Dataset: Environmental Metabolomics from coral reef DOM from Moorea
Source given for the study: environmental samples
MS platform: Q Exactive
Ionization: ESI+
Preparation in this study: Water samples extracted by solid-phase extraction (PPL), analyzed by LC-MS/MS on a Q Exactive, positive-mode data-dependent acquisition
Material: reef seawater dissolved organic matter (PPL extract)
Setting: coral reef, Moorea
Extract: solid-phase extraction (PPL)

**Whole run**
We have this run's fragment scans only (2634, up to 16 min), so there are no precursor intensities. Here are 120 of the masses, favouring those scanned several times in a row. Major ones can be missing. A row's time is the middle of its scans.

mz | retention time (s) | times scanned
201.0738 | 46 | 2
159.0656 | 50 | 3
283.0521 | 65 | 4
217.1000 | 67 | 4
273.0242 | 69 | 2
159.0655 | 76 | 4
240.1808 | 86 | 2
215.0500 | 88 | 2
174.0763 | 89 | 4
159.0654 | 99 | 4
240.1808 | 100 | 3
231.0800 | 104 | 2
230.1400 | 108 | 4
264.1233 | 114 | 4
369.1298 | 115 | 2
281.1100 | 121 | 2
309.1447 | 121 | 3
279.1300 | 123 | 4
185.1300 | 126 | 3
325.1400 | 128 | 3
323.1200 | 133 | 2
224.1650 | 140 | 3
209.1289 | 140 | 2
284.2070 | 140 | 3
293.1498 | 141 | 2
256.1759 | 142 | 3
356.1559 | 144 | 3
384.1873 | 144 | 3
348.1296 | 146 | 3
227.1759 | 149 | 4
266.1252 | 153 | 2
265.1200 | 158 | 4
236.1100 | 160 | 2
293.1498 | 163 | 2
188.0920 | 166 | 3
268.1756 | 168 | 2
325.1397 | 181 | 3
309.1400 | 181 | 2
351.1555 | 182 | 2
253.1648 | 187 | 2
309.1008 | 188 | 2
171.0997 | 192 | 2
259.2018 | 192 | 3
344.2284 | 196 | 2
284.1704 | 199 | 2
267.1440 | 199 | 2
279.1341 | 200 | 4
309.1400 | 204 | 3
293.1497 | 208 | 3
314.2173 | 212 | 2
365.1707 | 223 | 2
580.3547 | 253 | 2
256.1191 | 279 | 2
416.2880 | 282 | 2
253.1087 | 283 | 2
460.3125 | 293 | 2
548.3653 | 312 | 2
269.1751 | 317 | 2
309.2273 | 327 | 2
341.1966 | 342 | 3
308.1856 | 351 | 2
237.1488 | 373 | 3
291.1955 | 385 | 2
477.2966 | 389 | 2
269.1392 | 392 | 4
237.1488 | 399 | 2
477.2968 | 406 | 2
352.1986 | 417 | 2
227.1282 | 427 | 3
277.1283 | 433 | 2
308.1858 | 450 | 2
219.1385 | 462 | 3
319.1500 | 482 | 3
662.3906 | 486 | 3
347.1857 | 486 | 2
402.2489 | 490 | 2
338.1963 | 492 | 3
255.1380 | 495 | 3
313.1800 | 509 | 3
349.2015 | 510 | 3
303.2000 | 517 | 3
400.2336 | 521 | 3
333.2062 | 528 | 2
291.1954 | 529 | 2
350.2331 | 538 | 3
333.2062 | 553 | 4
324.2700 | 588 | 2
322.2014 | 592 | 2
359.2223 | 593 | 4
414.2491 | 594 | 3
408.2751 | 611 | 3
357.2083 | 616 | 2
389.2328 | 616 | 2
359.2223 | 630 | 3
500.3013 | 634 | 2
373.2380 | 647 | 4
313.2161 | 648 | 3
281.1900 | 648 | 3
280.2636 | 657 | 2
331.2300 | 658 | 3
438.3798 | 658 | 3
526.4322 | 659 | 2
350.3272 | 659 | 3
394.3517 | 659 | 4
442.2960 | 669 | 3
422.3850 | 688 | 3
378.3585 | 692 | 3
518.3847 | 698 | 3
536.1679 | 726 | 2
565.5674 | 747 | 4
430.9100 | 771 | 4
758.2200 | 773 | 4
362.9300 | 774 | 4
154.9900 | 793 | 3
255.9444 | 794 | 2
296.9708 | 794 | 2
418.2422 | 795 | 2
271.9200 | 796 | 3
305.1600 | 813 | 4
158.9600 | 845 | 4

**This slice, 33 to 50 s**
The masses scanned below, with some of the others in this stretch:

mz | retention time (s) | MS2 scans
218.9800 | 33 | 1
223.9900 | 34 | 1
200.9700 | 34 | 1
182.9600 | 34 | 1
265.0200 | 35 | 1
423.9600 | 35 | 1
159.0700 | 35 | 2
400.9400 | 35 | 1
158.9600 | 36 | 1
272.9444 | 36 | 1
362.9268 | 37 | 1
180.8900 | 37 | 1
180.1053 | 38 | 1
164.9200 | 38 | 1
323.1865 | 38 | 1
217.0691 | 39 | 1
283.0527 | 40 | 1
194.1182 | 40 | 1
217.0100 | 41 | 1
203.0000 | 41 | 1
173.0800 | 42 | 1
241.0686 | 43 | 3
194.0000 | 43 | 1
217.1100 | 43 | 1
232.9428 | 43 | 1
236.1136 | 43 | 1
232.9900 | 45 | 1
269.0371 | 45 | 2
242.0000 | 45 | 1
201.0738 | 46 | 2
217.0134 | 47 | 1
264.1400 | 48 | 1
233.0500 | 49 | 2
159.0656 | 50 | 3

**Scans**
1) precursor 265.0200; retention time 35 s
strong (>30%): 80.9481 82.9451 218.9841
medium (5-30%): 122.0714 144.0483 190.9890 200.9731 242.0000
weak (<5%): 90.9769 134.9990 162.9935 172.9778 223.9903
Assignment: Reads as inorganic or metal-containing ion. This scan alone may not settle the call. (p = 0.76)

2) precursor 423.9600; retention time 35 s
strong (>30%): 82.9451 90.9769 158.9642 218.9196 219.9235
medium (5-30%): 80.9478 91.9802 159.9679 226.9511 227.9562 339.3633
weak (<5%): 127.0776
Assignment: Reads as inorganic or metal-containing ion. (p = 0.80)

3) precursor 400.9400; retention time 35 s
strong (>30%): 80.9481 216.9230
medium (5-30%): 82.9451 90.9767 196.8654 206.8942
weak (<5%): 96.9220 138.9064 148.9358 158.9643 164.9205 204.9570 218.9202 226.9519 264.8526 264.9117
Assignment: Reads as inorganic or metal-containing ion. (p = 0.80)

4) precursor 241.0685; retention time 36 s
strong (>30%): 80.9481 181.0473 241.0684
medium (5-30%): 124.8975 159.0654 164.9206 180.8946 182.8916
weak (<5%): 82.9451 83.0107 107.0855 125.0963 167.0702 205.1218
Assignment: The ion is C9H14NaO6+.

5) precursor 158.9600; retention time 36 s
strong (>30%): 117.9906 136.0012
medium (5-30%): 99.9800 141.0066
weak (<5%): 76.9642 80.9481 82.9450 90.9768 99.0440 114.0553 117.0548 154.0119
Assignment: Reads as inorganic or metal-containing ion. This scan alone may not settle the call. (p = 0.73)

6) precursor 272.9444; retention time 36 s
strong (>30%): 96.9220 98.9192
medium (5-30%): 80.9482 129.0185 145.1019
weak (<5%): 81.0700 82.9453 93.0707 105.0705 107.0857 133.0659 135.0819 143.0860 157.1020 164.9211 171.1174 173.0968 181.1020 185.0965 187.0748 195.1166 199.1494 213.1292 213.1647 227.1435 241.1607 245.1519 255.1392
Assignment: Reads as inorganic or metal-containing ion. (p = 0.80)

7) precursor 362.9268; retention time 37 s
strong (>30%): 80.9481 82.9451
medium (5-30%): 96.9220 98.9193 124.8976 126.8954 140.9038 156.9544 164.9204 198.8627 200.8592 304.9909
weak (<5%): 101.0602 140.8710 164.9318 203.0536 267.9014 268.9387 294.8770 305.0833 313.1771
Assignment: Reads as salt cluster ion. (p = 0.80)

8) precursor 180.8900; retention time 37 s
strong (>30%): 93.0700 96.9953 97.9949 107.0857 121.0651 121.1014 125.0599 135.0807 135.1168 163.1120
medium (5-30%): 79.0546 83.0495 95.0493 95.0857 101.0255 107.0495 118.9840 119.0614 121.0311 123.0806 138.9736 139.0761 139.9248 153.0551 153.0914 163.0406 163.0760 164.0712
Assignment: No annotation.

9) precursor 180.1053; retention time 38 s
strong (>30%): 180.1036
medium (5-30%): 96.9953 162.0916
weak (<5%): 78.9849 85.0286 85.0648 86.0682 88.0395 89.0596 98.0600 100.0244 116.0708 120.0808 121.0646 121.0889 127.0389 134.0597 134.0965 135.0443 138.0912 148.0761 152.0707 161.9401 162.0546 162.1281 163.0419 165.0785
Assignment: Low-mass fragments fit 89.0596 C4H9O2+.

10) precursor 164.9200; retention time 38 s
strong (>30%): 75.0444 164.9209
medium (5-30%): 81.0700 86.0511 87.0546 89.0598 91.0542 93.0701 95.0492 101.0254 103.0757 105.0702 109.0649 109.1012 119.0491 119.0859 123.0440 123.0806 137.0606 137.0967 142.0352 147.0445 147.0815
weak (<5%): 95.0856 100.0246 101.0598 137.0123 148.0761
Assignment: Not annotated.

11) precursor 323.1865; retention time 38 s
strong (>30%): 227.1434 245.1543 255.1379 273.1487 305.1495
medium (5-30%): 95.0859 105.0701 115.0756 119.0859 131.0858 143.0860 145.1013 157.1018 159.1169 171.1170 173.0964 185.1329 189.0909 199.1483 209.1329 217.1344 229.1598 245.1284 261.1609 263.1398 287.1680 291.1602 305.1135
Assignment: C18H27O5+; most likely C18H26O5 as [M+H]+. No structure assigned. (p = 0.88).
Fragment ions:
  95.0859 = C7H11+
  105.0701 = C8H9+
  115.0756 = C6H11O2+
  119.0859 = C9H11+
  143.0860 = C11H11+ (C7H16O5 lost)
  157.1018 = C12H13+ (C6H14O5 lost)
  159.1169 = C12H15+ (C6H12O5 lost)
  171.1170 = C13H15+ (C5H12O5 lost)
  173.0964 = C12H13O+ (C6H14O4 lost)
  185.1329 = C14H17+ (C4H10O5 lost)
  189.0909 = C12H13O2+ (C6H14O3 lost)
  199.1483 = C15H19+ (C3H8O5 lost)
  209.1329 = C16H17+
  227.1434 = C16H19O+
  229.1598 = C16H21O+ (C2H6O4 lost)
  245.1543 = C16H21O2+ (C2H6O3 lost)
  255.1379 = C17H19O2+
  273.1487 = C17H21O3+
  291.1602 = C17H23O4+ (CH4O lost)

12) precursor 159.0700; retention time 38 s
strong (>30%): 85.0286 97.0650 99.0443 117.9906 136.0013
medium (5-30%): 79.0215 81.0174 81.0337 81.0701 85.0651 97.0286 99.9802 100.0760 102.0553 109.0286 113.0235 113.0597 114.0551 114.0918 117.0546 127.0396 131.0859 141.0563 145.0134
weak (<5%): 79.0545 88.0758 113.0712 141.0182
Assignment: Reads as inorganic or metal-containing ion. This scan alone may not settle the call. (p = 0.78)

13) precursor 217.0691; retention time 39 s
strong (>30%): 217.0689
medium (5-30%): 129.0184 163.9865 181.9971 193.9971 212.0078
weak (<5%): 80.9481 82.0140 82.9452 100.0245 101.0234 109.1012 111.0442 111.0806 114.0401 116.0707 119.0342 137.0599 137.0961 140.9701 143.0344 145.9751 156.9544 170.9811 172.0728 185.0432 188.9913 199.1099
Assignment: Tentative composition C7H14NaO6+. This scan alone may not settle the call.

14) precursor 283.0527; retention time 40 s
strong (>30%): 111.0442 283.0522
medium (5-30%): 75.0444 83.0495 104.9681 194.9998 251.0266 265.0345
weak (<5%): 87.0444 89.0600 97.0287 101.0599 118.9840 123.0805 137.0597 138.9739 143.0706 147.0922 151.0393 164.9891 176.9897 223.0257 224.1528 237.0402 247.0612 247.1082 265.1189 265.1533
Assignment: Ranked ion formulas (unconfirmed): C17H12ClO2+, score 0.13. Precursor loses CH4O to 251.0266. Low-mass fragments fit 83.0495 C5H7O+, 75.0444 C3H7O2+.

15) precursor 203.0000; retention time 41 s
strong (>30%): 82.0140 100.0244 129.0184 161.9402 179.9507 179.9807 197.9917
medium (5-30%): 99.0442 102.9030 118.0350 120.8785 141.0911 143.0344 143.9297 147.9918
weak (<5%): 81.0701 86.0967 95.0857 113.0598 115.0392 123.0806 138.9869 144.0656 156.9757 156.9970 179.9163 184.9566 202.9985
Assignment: Low-mass fragments fit 143.0344 C6H7O4+, 129.0184 C5H5O4+, 99.0442 C5H7O2+.

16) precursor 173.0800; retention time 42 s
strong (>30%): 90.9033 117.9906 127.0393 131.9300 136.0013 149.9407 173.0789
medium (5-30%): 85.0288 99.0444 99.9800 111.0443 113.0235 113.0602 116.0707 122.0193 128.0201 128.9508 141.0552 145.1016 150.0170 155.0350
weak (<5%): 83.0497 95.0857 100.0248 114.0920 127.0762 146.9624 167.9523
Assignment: Reads as inorganic or metal-containing ion. This scan alone may not settle the call. (p = 0.76)

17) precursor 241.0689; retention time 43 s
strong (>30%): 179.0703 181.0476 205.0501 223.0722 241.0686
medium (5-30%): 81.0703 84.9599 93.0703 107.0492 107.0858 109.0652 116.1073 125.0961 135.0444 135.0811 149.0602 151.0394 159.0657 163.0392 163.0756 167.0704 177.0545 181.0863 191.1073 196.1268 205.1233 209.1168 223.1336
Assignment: [M+Na]+ of C9H14O6; best candidate, uncertain: triacetin, CC(=O)OCC(COC(C)=O)OC(C)=O. This scan alone may not settle the call. (p = 0.52).
Fragment ions:
  81.0703 = C6H9+ (C3H5NaO6 lost)
  93.0703 = C7H9+ (C2H5NaO6 lost)
  107.0492 = C7H7O+
  109.0652 = C7H9O+ (C2H5NaO5 lost)
  135.0444 = C8H7O2+
  149.0602 = C9H9O2+
  151.0394 = C8H7O3+
  159.0657 = C7H11O4+ (C2H3NaO2 lost)
  163.0392 = C9H7O3+
  167.0704 = C9H11O3+
  181.0476 = C7H10NaO4+ (C2H4O2 lost)
  241.0686 = C9H14NaO6+ (precursor)
Candidates for C9H14O6 [M+Na]+, with the chance of each:
  triacetin, CC(=O)OCC(COC(C)=O)OC(C)=O (0.52)
  dimethyl 3-acetyloxypentanedioate, COC(=O)CC(CC(=O)OC)OC(C)=O (0.06)
  3-acetyloxy-2-(acetyloxymethyl)-2-methylpropanoic acid, CC(=O)OCC(C)(COC(C)=O)C(=O)O (0.06)
  none of these (0.36)

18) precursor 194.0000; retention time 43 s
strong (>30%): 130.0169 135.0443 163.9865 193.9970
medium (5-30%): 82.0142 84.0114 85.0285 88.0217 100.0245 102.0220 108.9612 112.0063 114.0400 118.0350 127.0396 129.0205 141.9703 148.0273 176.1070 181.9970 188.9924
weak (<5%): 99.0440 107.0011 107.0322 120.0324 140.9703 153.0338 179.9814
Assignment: Low-mass fragments fit 127.0396 C6H7O3+.

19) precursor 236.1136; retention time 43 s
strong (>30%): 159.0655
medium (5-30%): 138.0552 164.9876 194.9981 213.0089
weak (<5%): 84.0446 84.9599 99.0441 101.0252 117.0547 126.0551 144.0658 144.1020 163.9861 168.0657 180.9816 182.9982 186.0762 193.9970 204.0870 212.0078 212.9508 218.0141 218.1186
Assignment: [M+NH4]+ of C9H14O6; best candidate, uncertain: triacetin, CC(=O)OCC(COC(C)=O)OC(C)=O. (p = 0.55).
Fragment ions:
  159.0655 = C7H11O4+ (C2H7NO2 lost)
Candidates for C9H14O6 [M+NH4]+, with the chance of each:
  triacetin, CC(=O)OCC(COC(C)=O)OC(C)=O (0.55)
  none of these (0.45)

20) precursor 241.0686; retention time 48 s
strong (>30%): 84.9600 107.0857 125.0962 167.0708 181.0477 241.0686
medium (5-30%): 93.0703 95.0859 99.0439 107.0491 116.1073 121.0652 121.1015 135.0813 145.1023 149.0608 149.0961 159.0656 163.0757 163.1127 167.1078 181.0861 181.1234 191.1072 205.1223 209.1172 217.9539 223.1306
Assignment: Tentative composition C9H14NaO6+. (p = 0.85).
Fragment ions:
  93.0703 = C7H9+ (C2H5NaO6 lost)
  95.0859 = C7H11+ (C2H3NaO6 lost)
  99.0439 = C5H7O2+ (C4H7NaO4 lost)
  107.0491 = C7H7O+
  121.0652 = C8H9O+
  149.0608 = C9H9O2+
  159.0656 = C7H11O4+ (C2H3NaO2 lost)
  167.0708 = C9H11O3+
  181.0477 = C7H10NaO4+ (C2H4O2 lost)
  241.0686 = C9H14NaO6+ (precursor)
Candidates for C9H14O6 [M+Na]+, with the chance of each:
  triacetin, CC(=O)OCC(COC(C)=O)OC(C)=O (0.32)
  3-acetyloxy-2-(acetyloxymethyl)-2-methylpropanoic acid, CC(=O)OCC(C)(COC(C)=O)C(=O)O (0.05)
  none of these (0.63)

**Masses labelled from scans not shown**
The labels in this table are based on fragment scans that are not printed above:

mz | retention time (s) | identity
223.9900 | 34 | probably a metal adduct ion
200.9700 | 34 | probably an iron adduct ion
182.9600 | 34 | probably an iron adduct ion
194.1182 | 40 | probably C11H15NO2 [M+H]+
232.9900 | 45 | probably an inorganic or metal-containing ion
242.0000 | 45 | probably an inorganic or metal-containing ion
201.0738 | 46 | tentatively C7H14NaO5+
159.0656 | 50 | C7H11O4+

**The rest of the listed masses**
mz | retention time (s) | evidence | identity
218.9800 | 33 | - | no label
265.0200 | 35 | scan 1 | probably an inorganic or metal-containing ion
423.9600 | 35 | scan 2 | probably an inorganic or metal-containing ion
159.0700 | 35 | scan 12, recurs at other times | probably an inorganic or metal-containing ion (perhaps background, or a peak's tail)
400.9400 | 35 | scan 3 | probably an inorganic or metal-containing ion
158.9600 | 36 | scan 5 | probably an inorganic or metal-containing ion
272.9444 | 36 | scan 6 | probably an inorganic or metal-containing ion
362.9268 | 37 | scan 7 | probably a salt cluster ion
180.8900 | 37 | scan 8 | no label
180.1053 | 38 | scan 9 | no label
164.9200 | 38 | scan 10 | no label
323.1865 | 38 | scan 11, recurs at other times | probably C18H26O5 [M+H]+ (perhaps background, or a peak's tail)
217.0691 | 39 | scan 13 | tentatively C7H14NaO6+
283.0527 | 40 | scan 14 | no label
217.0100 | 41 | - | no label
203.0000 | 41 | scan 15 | no label
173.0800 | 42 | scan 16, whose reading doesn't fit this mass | no label
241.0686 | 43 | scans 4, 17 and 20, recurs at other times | tentatively triacetin, C9H14O6 [M+Na]+ (perhaps background, or a peak's tail)
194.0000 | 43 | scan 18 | no label
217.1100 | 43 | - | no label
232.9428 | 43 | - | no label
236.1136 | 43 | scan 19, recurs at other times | tentatively triacetin, C9H14O6 [M+NH4]+ (perhaps background, or a peak's tail)
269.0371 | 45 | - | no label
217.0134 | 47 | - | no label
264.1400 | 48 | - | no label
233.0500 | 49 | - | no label